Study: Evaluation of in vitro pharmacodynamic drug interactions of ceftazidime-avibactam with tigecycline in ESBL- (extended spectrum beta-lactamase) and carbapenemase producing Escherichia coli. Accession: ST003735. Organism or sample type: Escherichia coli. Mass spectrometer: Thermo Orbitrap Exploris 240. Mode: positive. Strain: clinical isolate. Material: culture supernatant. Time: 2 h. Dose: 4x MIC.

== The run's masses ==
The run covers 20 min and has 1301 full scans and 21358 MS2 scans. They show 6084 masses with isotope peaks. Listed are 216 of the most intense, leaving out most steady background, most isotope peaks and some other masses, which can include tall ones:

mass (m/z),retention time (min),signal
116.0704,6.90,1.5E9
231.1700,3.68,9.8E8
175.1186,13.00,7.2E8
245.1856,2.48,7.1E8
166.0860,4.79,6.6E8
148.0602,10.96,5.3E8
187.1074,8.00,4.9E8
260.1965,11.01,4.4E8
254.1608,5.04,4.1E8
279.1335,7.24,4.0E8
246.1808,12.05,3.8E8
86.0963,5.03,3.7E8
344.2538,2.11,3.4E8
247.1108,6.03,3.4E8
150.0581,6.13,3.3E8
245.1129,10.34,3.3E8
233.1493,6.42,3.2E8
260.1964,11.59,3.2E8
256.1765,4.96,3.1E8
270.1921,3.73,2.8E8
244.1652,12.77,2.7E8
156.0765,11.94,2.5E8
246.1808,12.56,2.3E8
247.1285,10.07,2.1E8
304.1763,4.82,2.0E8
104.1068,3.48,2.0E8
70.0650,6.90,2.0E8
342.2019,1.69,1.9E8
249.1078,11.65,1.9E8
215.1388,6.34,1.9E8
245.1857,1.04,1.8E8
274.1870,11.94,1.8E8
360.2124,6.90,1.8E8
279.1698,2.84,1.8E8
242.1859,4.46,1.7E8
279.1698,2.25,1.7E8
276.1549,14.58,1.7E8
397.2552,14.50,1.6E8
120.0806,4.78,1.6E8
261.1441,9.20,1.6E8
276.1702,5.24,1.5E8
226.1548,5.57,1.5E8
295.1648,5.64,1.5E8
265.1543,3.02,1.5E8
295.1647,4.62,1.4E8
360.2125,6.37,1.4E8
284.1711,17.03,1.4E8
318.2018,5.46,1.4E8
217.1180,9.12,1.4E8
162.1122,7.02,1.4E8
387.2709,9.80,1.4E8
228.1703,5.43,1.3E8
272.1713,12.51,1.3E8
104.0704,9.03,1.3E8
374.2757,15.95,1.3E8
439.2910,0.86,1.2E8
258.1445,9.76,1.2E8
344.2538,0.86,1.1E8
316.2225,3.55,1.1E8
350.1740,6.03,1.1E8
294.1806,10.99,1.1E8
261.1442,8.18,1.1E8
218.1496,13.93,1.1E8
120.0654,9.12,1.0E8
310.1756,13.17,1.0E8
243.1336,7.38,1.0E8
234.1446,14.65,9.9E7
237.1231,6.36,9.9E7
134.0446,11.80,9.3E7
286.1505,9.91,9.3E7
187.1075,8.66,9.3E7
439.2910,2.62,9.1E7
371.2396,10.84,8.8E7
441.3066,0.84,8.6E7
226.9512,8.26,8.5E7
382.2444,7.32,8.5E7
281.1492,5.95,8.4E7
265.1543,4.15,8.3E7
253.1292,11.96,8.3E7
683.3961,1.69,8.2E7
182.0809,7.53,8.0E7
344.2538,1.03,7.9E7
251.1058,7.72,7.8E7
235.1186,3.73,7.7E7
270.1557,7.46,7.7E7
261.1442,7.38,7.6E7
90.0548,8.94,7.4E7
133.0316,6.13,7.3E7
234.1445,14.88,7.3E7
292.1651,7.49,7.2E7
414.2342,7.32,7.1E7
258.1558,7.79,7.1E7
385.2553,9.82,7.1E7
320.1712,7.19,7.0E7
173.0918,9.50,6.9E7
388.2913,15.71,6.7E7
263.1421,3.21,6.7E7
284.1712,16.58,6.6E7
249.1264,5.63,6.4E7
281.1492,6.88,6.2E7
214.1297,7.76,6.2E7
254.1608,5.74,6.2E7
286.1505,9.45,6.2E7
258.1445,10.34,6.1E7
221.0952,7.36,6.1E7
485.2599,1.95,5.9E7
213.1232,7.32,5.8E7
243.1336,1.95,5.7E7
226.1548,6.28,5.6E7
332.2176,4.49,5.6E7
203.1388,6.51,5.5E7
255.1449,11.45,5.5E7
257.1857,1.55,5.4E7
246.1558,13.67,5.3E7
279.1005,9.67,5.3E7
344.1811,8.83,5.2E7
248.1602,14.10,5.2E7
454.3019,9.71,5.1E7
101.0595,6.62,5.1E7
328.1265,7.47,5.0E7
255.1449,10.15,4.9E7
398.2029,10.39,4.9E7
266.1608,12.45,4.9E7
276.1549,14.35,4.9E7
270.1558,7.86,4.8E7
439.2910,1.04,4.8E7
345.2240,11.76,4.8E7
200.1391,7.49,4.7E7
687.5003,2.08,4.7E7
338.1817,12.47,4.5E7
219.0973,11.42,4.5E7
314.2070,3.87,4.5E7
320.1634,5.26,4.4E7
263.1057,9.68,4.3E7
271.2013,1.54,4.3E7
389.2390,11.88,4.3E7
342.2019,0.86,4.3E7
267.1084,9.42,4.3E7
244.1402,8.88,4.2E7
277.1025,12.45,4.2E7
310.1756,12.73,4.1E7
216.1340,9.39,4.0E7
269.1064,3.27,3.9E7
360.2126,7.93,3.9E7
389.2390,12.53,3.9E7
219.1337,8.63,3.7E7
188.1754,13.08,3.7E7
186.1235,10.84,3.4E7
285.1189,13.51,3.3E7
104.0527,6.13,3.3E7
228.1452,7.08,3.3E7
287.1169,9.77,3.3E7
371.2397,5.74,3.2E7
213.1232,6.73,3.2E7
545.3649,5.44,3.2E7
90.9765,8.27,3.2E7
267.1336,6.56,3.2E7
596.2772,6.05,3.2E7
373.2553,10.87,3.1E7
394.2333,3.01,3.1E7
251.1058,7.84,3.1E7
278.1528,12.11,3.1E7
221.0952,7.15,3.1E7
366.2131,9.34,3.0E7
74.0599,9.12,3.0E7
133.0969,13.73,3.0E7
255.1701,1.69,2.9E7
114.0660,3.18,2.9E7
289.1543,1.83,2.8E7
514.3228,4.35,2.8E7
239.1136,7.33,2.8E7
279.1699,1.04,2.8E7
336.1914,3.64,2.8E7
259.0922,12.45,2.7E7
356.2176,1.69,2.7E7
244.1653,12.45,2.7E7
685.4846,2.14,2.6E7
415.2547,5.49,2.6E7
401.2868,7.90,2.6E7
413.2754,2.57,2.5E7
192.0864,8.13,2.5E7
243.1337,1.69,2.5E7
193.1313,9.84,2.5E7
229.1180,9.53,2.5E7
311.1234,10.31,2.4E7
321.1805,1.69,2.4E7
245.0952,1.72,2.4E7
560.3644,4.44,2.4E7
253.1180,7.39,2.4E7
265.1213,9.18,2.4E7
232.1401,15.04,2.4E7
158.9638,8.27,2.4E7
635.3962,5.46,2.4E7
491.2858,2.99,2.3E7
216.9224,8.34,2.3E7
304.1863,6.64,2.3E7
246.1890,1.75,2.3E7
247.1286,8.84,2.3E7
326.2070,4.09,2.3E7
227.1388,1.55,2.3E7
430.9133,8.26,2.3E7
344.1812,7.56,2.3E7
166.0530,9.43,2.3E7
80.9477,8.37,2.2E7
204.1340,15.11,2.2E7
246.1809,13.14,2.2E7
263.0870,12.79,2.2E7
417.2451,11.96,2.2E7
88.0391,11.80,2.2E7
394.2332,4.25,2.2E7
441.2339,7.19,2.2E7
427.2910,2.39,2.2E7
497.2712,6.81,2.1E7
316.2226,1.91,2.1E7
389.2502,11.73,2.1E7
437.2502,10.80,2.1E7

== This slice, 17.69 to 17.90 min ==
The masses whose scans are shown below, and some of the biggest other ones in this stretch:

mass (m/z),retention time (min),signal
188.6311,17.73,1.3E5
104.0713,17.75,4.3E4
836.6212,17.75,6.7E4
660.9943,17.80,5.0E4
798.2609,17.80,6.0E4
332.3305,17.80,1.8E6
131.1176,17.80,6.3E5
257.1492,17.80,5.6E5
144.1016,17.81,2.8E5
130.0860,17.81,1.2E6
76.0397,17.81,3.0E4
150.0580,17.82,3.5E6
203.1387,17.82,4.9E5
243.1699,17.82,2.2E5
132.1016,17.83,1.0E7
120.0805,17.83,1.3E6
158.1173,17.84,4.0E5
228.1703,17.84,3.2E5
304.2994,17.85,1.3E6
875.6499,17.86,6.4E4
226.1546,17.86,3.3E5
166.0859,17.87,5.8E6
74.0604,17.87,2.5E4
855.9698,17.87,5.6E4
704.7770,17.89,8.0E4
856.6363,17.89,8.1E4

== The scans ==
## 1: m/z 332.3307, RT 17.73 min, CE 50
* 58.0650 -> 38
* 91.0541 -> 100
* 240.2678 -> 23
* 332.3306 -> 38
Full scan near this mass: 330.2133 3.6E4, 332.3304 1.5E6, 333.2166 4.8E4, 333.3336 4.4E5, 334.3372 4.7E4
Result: Ion formula C23H42N+; adduct and structure open. Confidence 1.00. Likely class: Benzene and substituted derivatives.
Peak formulas, by exact mass: 58.0650 C3H8N+; 91.0541 C7H7+; 240.2678 C16H34N+ (C7H8 lost); 332.3306 C23H42N+ precursor

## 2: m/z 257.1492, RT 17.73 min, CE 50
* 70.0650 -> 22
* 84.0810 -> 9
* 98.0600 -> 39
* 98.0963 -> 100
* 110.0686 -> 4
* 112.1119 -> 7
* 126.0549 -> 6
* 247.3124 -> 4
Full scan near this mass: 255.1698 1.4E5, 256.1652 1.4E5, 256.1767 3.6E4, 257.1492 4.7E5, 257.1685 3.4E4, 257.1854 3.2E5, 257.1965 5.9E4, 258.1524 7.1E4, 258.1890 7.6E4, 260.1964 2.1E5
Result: C12H21N2O4+; most likely C12H20N2O4 as [M+H]+. No structure assigned. Confidence 0.76. Likely class: Carboxylic acids and derivatives.
Peak formulas, by exact mass: 70.0650 C4H8N+; 84.0810 C5H10N+; 98.0600 C5H8NO+; 98.0963 C6H12N+; 112.1119 C7H14N+; 126.0549 C6H8NO2+
Chance of each structure for C12H20N2O4 [M+H]+: CCC(C)C(NC(=O)CN1CCCC1=O)C(=O)O 0.10; CC(C)CC(NC(=O)C1CCCN1C=O)C(=O)O (in silico) 0.06; CCC(C)C(NC(=O)C1CCCN1C=O)C(=O)O (in silico) 0.05; CC(C)CC(NC(=O)CN1CCCC1=O)C(=O)O 0.03; not listed 0.76

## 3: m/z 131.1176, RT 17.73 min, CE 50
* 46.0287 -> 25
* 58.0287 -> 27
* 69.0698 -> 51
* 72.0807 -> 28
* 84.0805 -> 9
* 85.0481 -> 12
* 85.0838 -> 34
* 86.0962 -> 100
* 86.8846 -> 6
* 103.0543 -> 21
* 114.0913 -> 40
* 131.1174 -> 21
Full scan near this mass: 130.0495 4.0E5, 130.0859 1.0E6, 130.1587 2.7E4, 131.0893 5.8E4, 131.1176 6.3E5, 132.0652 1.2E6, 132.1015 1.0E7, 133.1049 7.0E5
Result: C6H15N2O+; most likely C6H14N2O as [M+H]+. No structure assigned. Confidence 0.97. Likely class: Carboxylic acids and derivatives.
Peak formulas, by exact mass: 46.0287 CH4NO+ (C5H11N lost); 58.0287 C2H4NO+ (C4H11N lost); 69.0698 C5H9+ (CH6N2O lost); 72.0807 C4H10N+ (C2H5NO lost); 84.0805 C5H10N+ (CH5NO lost); 86.0962 C5H12N+ (CH3NO lost); 114.0913 C6H12NO+ (NH3 lost); 131.1174 C6H15N2O+ precursor
Chance of each structure for C6H14N2O [M+H]+: N-(5-aminopentyl)formamide, NCCCCCNC=O 0.45; not listed 0.55

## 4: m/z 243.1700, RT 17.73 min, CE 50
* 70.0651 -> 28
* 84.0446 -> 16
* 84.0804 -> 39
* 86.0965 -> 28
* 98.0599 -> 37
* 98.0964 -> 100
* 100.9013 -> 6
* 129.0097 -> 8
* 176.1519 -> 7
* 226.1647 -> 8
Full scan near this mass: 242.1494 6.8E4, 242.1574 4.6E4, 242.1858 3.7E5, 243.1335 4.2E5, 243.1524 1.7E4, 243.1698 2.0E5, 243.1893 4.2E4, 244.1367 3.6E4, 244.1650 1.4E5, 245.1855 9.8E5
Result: Ion formula C12H23N2O3+; adduct and structure open. Confidence 0.96.
Peak formulas, by exact mass: 70.0651 C4H8N+; 84.0446 C4H6NO+; 84.0804 C5H10N+; 86.0965 C5H12N+; 98.0599 C5H8NO+; 98.0964 C6H12N+

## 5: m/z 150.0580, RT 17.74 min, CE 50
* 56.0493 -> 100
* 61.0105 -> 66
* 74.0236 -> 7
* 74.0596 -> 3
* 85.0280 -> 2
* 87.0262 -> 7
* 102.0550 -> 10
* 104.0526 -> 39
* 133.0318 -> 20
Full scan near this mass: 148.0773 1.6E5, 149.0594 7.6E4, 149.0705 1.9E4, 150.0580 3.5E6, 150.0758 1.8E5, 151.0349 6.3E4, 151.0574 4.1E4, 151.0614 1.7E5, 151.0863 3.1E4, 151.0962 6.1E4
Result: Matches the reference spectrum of Methionine. Formula C5H11NO2S, ion [M+H]+, structure CSCCC(N)C(=O)O. (Organic acids and derivatives > Carboxylic acids and derivatives).
Peak formulas, by exact mass: 56.0493 C3H6N+ (C2H6O2S lost); 61.0105 C2H5S+ (C3H7NO2 lost); 74.0236 C2H4NO2+ (C3H8S lost); 74.0596 C3H8NO+ (C2H4OS lost); 85.0280 C4H5O2+; 87.0262 C4H7S+ (CH5NO2 lost); 102.0550 C4H8NO2+ (CH4S lost); 104.0526 C4H10NS+ (CH2O2 lost); 133.0318 C5H9O2S+ (NH3 lost)

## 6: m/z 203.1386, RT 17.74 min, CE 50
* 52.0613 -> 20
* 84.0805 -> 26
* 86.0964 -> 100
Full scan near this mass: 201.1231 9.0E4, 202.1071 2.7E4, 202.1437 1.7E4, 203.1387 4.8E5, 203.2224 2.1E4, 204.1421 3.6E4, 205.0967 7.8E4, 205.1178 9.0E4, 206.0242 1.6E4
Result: Ion formula C9H19N2O3+; adduct and structure open. Confidence 0.94. Likely class: Carboxylic acids and derivatives.
Peak formulas, by exact mass: 84.0805 C5H10N+; 86.0964 C5H12N+
Chance of each structure for C9H18N2O3 [M+H]+: Leu-ala, CC(C)CC(N)C(=O)NC(C)C(=O)O 0.10; Ala-Leu, CC(C)CC(NC(=O)C(C)N)C(=O)O 0.03; Ala-Ile, CCC(C)C(NC(=O)C(C)N)C(=O)O 0.03; not listed 0.84

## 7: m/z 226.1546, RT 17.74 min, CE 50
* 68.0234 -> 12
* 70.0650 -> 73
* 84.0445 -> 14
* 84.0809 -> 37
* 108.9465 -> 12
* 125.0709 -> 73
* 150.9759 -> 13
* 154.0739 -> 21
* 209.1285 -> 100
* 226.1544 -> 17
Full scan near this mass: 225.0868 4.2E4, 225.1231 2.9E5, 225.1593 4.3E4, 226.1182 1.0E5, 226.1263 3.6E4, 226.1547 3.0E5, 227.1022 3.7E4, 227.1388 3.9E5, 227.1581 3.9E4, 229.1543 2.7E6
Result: C11H20N3O2+; most likely C11H19N3O2 as [M+H]+. No structure assigned. Confidence 0.81. Likely class: Carboxylic acids and derivatives.
Peak formulas, by exact mass: 70.0650 C4H8N+; 84.0445 C4H6NO+; 84.0809 C5H10N+; 125.0709 C6H9N2O+; 154.0739 C7H10N2O2+•; 209.1285 C11H17N2O2+ (NH3 lost); 226.1544 C11H20N3O2+ precursor

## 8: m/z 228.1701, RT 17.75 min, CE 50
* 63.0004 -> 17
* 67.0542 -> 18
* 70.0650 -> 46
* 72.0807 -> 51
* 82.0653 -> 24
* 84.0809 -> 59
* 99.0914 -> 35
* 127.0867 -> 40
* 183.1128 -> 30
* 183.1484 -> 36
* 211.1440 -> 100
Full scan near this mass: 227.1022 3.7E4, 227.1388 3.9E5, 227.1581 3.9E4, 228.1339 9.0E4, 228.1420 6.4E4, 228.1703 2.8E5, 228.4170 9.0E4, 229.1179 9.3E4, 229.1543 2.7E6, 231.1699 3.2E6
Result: Ion formula C11H22N3O2+; adduct and structure open. Confidence 0.97.
Peak formulas, by exact mass: 67.0542 C5H7+; 70.0650 C4H8N+; 72.0807 C4H10N+; 82.0653 C5H8N+; 84.0809 C5H10N+; 99.0914 C5H11N2+; 127.0867 C6H11N2O+; 183.1128 C9H15N2O2+ (C2H7N lost); 183.1484 C10H19N2O+ (CH3NO lost); 211.1440 C11H19N2O2+ (NH3 lost)

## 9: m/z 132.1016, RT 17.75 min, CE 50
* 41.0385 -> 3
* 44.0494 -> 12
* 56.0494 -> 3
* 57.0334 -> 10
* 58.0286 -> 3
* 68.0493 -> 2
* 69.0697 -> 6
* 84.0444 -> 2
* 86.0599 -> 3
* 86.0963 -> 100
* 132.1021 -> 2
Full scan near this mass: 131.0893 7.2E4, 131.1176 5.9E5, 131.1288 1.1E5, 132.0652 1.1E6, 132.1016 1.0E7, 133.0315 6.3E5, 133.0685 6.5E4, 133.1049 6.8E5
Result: Formula C6H13NO2, ion [M+H]+. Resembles Leucine (CC(C)CC(N)C(=O)O) but not peak for peak; possibly an isomer. Ambiguous: Norleucine (CCCCC(N)C(=O)O) fits too.
Peak formulas, by exact mass: 41.0385 C3H5+ (C3H9NO2 lost); 44.0494 C2H6N+ (C4H8O2 lost); 69.0697 C5H9+ (CH5NO2 lost); 86.0963 C5H12N+ (CH2O2 lost); 132.1021 C6H14NO2+ precursor

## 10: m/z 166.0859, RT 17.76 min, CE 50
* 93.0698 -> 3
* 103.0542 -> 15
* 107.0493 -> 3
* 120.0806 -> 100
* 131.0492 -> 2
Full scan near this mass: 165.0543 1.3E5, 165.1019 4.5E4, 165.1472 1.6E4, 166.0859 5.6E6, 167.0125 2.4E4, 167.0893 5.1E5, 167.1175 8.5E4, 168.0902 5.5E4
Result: C9H11NO2, seen as [M+H]+. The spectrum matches Phenylalanine, NC(Cc1ccccc1)C(=O)O (MSI level 2).
Peak formulas, by exact mass: 93.0698 C7H9+ (C2H3NO2 lost); 103.0542 C8H7+ (CH5NO2 lost); 107.0493 C7H7O+ (C2H5NO lost); 120.0806 C8H10N+ (CH2O2 lost); 131.0492 C9H7O+ (H2O + NH3 lost)

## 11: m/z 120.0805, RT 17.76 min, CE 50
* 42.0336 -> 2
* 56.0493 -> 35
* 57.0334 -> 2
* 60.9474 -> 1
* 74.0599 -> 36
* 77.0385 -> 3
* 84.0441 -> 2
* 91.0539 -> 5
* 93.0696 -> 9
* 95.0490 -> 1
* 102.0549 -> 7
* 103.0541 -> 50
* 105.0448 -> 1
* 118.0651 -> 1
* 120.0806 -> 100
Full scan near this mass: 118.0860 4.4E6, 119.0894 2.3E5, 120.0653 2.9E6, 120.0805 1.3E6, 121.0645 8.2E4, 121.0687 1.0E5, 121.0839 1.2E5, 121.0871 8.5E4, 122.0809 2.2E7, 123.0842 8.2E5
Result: Ion formula C8H10N+; adduct and structure open. Possibly formed in the source. Confidence 1.00.
Peak formulas, by exact mass: 56.0493 C3H6N+ (C5H4 lost); 77.0385 C6H5+ (C2H5N lost); 91.0539 C7H7+ (CH3N lost); 93.0696 C7H9+ (HCN lost); 103.0541 C8H7+ (NH3 lost); 120.0806 C8H10N+ precursor

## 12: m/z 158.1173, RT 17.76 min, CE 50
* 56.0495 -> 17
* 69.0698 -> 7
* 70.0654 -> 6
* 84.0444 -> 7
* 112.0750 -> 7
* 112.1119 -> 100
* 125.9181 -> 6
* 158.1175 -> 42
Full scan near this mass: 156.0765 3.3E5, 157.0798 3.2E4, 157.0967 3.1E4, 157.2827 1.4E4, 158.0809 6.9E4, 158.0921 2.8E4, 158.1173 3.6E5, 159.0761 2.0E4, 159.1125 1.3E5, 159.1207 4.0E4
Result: C8H16NO2+; most likely C8H15NO2 as [M+H]+. No structure assigned. Confidence 0.83. Likely class: Carboxylic acids and derivatives.
Peak formulas, by exact mass: 56.0495 C3H6N+; 69.0698 C5H9+ (C3H7NO2 lost); 70.0654 C4H8N+ (C4H8O2 lost); 84.0444 C4H6NO+ (C4H10O lost); 112.0750 C6H10NO+ (C2H6O lost); 112.1119 C7H14N+ (CH2O2 lost); 158.1175 C8H16NO2+ precursor
Chance of each structure for C8H15NO2 [M+H]+: 2-(ethenylamino)-4-methylpentanoic acid, C=CNC(CC(C)C)C(=O)O 0.18; 2-methyl-4-(2-methylpropyl)-1,3-oxazolidin-5-one, CC(C)CC1NC(C)OC1=O 0.09; 2-(pentylideneamino)propanoic acid, CCCCC=NC(C)C(=O)O 0.06; C=CNC(C(=O)O)C(C)CC (in silico) 0.05; not listed 0.62

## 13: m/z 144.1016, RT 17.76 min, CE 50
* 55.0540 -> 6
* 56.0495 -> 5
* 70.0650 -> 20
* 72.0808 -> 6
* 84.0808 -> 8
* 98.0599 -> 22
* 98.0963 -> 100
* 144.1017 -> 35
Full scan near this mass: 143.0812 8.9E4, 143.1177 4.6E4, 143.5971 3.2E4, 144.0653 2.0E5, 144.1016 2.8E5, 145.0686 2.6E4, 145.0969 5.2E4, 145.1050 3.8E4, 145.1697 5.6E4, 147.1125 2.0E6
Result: Ion formula C7H14NO2+; adduct and structure open. Confidence 1.00.
Peak formulas, by exact mass: 55.0540 C4H7+ (C3H7NO2 lost); 56.0495 C3H6N+ (C4H8O2 lost); 70.0650 C4H8N+ (C3H6O2 lost); 72.0808 C4H10N+ (C3H4O2 lost); 84.0808 C5H10N+ (C2H4O2 lost); 98.0599 C5H8NO+ (C2H6O lost); 98.0963 C6H12N+ (CH2O2 lost); 144.1017 C7H14NO2+ precursor

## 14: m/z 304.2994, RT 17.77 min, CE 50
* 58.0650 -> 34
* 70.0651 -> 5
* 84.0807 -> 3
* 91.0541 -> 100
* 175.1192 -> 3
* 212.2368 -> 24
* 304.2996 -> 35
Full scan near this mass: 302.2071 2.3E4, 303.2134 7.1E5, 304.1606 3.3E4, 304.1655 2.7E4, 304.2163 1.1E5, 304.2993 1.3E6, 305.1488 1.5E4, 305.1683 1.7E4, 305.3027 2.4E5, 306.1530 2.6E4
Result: Benzododecinium, CCCCCCCCCCCC[N+](C)(C)Cc1ccccc1 or a close isomer (C21H38N, [M]+). Confidence 0.97. Likely class: Benzene and substituted derivatives.
Peak formulas, by exact mass: 58.0650 C3H8N+; 70.0651 C4H8N+; 91.0541 C7H7+; 212.2368 C14H30N+ (C7H8 lost); 304.2996 C21H38N+ precursor

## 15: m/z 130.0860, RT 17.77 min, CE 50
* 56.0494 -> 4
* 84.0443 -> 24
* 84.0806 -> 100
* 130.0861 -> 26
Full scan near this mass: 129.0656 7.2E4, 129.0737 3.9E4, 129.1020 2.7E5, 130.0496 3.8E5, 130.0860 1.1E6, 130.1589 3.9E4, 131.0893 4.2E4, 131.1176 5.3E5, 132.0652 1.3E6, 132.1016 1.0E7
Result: Ion formula C6H12NO2+; adduct and structure open. Confidence 1.00.
Peak formulas, by exact mass: 56.0494 C3H6N+ (C3H6O2 lost); 84.0443 C4H6NO+ (C2H6O lost); 84.0806 C5H10N+ (CH2O2 lost); 130.0861 C6H12NO2+ precursor

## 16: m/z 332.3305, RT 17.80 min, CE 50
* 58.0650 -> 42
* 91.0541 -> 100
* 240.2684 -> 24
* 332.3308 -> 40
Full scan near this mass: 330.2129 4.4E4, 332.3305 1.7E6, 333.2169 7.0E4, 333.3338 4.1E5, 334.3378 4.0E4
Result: Benzyl-dimethyl-tetradecylammonium, CCCCCCCCCCCCCC[N+](C)(C)Cc1ccccc1 or a close isomer (C23H42N, [M]+). Confidence 0.97. Likely class: Benzene and substituted derivatives.
Peak formulas, by exact mass: 58.0650 C3H8N+; 91.0541 C7H7+; 240.2684 C16H34N+ (C7H8 lost); 332.3308 C23H42N+ precursor

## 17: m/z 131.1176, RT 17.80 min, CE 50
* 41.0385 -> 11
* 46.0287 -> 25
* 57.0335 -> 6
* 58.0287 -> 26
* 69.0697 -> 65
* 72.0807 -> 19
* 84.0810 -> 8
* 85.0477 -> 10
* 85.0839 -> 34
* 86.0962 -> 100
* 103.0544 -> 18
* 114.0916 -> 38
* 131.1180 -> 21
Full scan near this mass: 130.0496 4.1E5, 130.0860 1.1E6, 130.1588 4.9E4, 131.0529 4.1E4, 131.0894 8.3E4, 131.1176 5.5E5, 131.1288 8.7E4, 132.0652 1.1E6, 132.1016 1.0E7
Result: C6H15N2O+; most likely C6H14N2O as [M+H]+. No structure assigned. Confidence 0.97. Likely class: Carboxylic acids and derivatives.
Peak formulas, by exact mass: 41.0385 C3H5+ (C3H10N2O lost); 46.0287 CH4NO+ (C5H11N lost); 57.0335 C3H5O+ (C3H10N2 lost); 58.0287 C2H4NO+ (C4H11N lost); 69.0697 C5H9+ (CH6N2O lost); 72.0807 C4H10N+ (C2H5NO lost); 84.0810 C5H10N+ (CH5NO lost); 86.0962 C5H12N+ (CH3NO lost); 114.0916 C6H12NO+ (NH3 lost); 131.1180 C6H15N2O+ precursor
Chance of each structure for C6H14N2O [M+H]+: N-(5-aminopentyl)formamide, NCCCCCNC=O 0.45; not listed 0.55

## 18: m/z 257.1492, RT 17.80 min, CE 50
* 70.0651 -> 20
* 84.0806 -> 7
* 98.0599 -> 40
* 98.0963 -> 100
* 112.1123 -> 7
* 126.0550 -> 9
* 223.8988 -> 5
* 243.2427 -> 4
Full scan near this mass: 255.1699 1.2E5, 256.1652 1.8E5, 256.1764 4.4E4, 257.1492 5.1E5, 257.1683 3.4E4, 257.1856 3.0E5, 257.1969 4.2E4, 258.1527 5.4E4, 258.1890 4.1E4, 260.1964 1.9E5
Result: C12H21N2O4+; most likely C12H20N2O4 as [M+H]+. No structure assigned. Confidence 0.76. Likely class: Carboxylic acids and derivatives.
Peak formulas, by exact mass: 70.0651 C4H8N+; 84.0806 C5H10N+; 98.0599 C5H8NO+; 98.0963 C6H12N+; 112.1123 C7H14N+; 126.0550 C6H8NO2+
Chance of each structure for C12H20N2O4 [M+H]+: CCC(C)C(NC(=O)CN1CCCC1=O)C(=O)O 0.10; CC(C)CC(NC(=O)C1CCCN1C=O)C(=O)O (in silico) 0.06; CCC(C)C(NC(=O)C1CCCN1C=O)C(=O)O (in silico) 0.05; CC(C)CC(NC(=O)CN1CCCC1=O)C(=O)O 0.03; not listed 0.76

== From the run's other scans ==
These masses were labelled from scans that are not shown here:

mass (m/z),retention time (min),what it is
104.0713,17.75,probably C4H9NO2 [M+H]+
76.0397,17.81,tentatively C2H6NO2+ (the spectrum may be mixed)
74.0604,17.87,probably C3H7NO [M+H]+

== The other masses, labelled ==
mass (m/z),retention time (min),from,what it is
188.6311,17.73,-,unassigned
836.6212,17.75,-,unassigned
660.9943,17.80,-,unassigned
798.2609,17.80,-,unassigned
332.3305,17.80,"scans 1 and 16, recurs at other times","Benzyl-dimethyl-tetradecylammonium or an isomer, C23H42N [M]+, usually a lab contaminant (perhaps background, or a peak's tail)"
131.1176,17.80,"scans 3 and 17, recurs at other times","probably C6H14N2O [M+H]+ (perhaps background, or a peak's tail)"
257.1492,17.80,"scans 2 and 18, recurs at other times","probably C12H20N2O4 [M+H]+ (perhaps background, or a peak's tail)"
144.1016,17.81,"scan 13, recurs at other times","C7H14NO2+ (perhaps background, or a peak's tail)"
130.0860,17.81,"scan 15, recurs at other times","C6H12NO2+ (perhaps background, or a peak's tail)"
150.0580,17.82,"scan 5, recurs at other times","putatively Methionine, C5H11NO2S [M+H]+ (perhaps background, or a peak's tail)"
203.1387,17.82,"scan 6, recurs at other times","C9H19N2O3+ (perhaps background, or a peak's tail)"
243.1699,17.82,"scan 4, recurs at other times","C12H23N2O3+ (perhaps background, or a peak's tail)"
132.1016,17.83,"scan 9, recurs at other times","tentatively Leucine or an isomer, C6H13NO2 [M+H]+ (perhaps background, or a peak's tail)"
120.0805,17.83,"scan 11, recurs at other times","C8H10N+ (perhaps background, or a peak's tail)"
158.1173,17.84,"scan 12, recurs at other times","probably C8H15NO2 [M+H]+ (perhaps background, or a peak's tail)"
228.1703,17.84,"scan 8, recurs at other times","C11H22N3O2+ (perhaps background, or a peak's tail)"
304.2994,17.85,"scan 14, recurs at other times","Benzododecinium or an isomer, C21H38N [M]+, usually a lab contaminant (perhaps background, or a peak's tail)"
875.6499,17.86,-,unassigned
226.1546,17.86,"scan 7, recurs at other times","probably C11H19N3O2 [M+H]+ (perhaps background, or a peak's tail)"
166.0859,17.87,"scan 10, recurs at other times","putatively Phenylalanine, C9H11NO2 [M+H]+ (perhaps background, or a peak's tail)"
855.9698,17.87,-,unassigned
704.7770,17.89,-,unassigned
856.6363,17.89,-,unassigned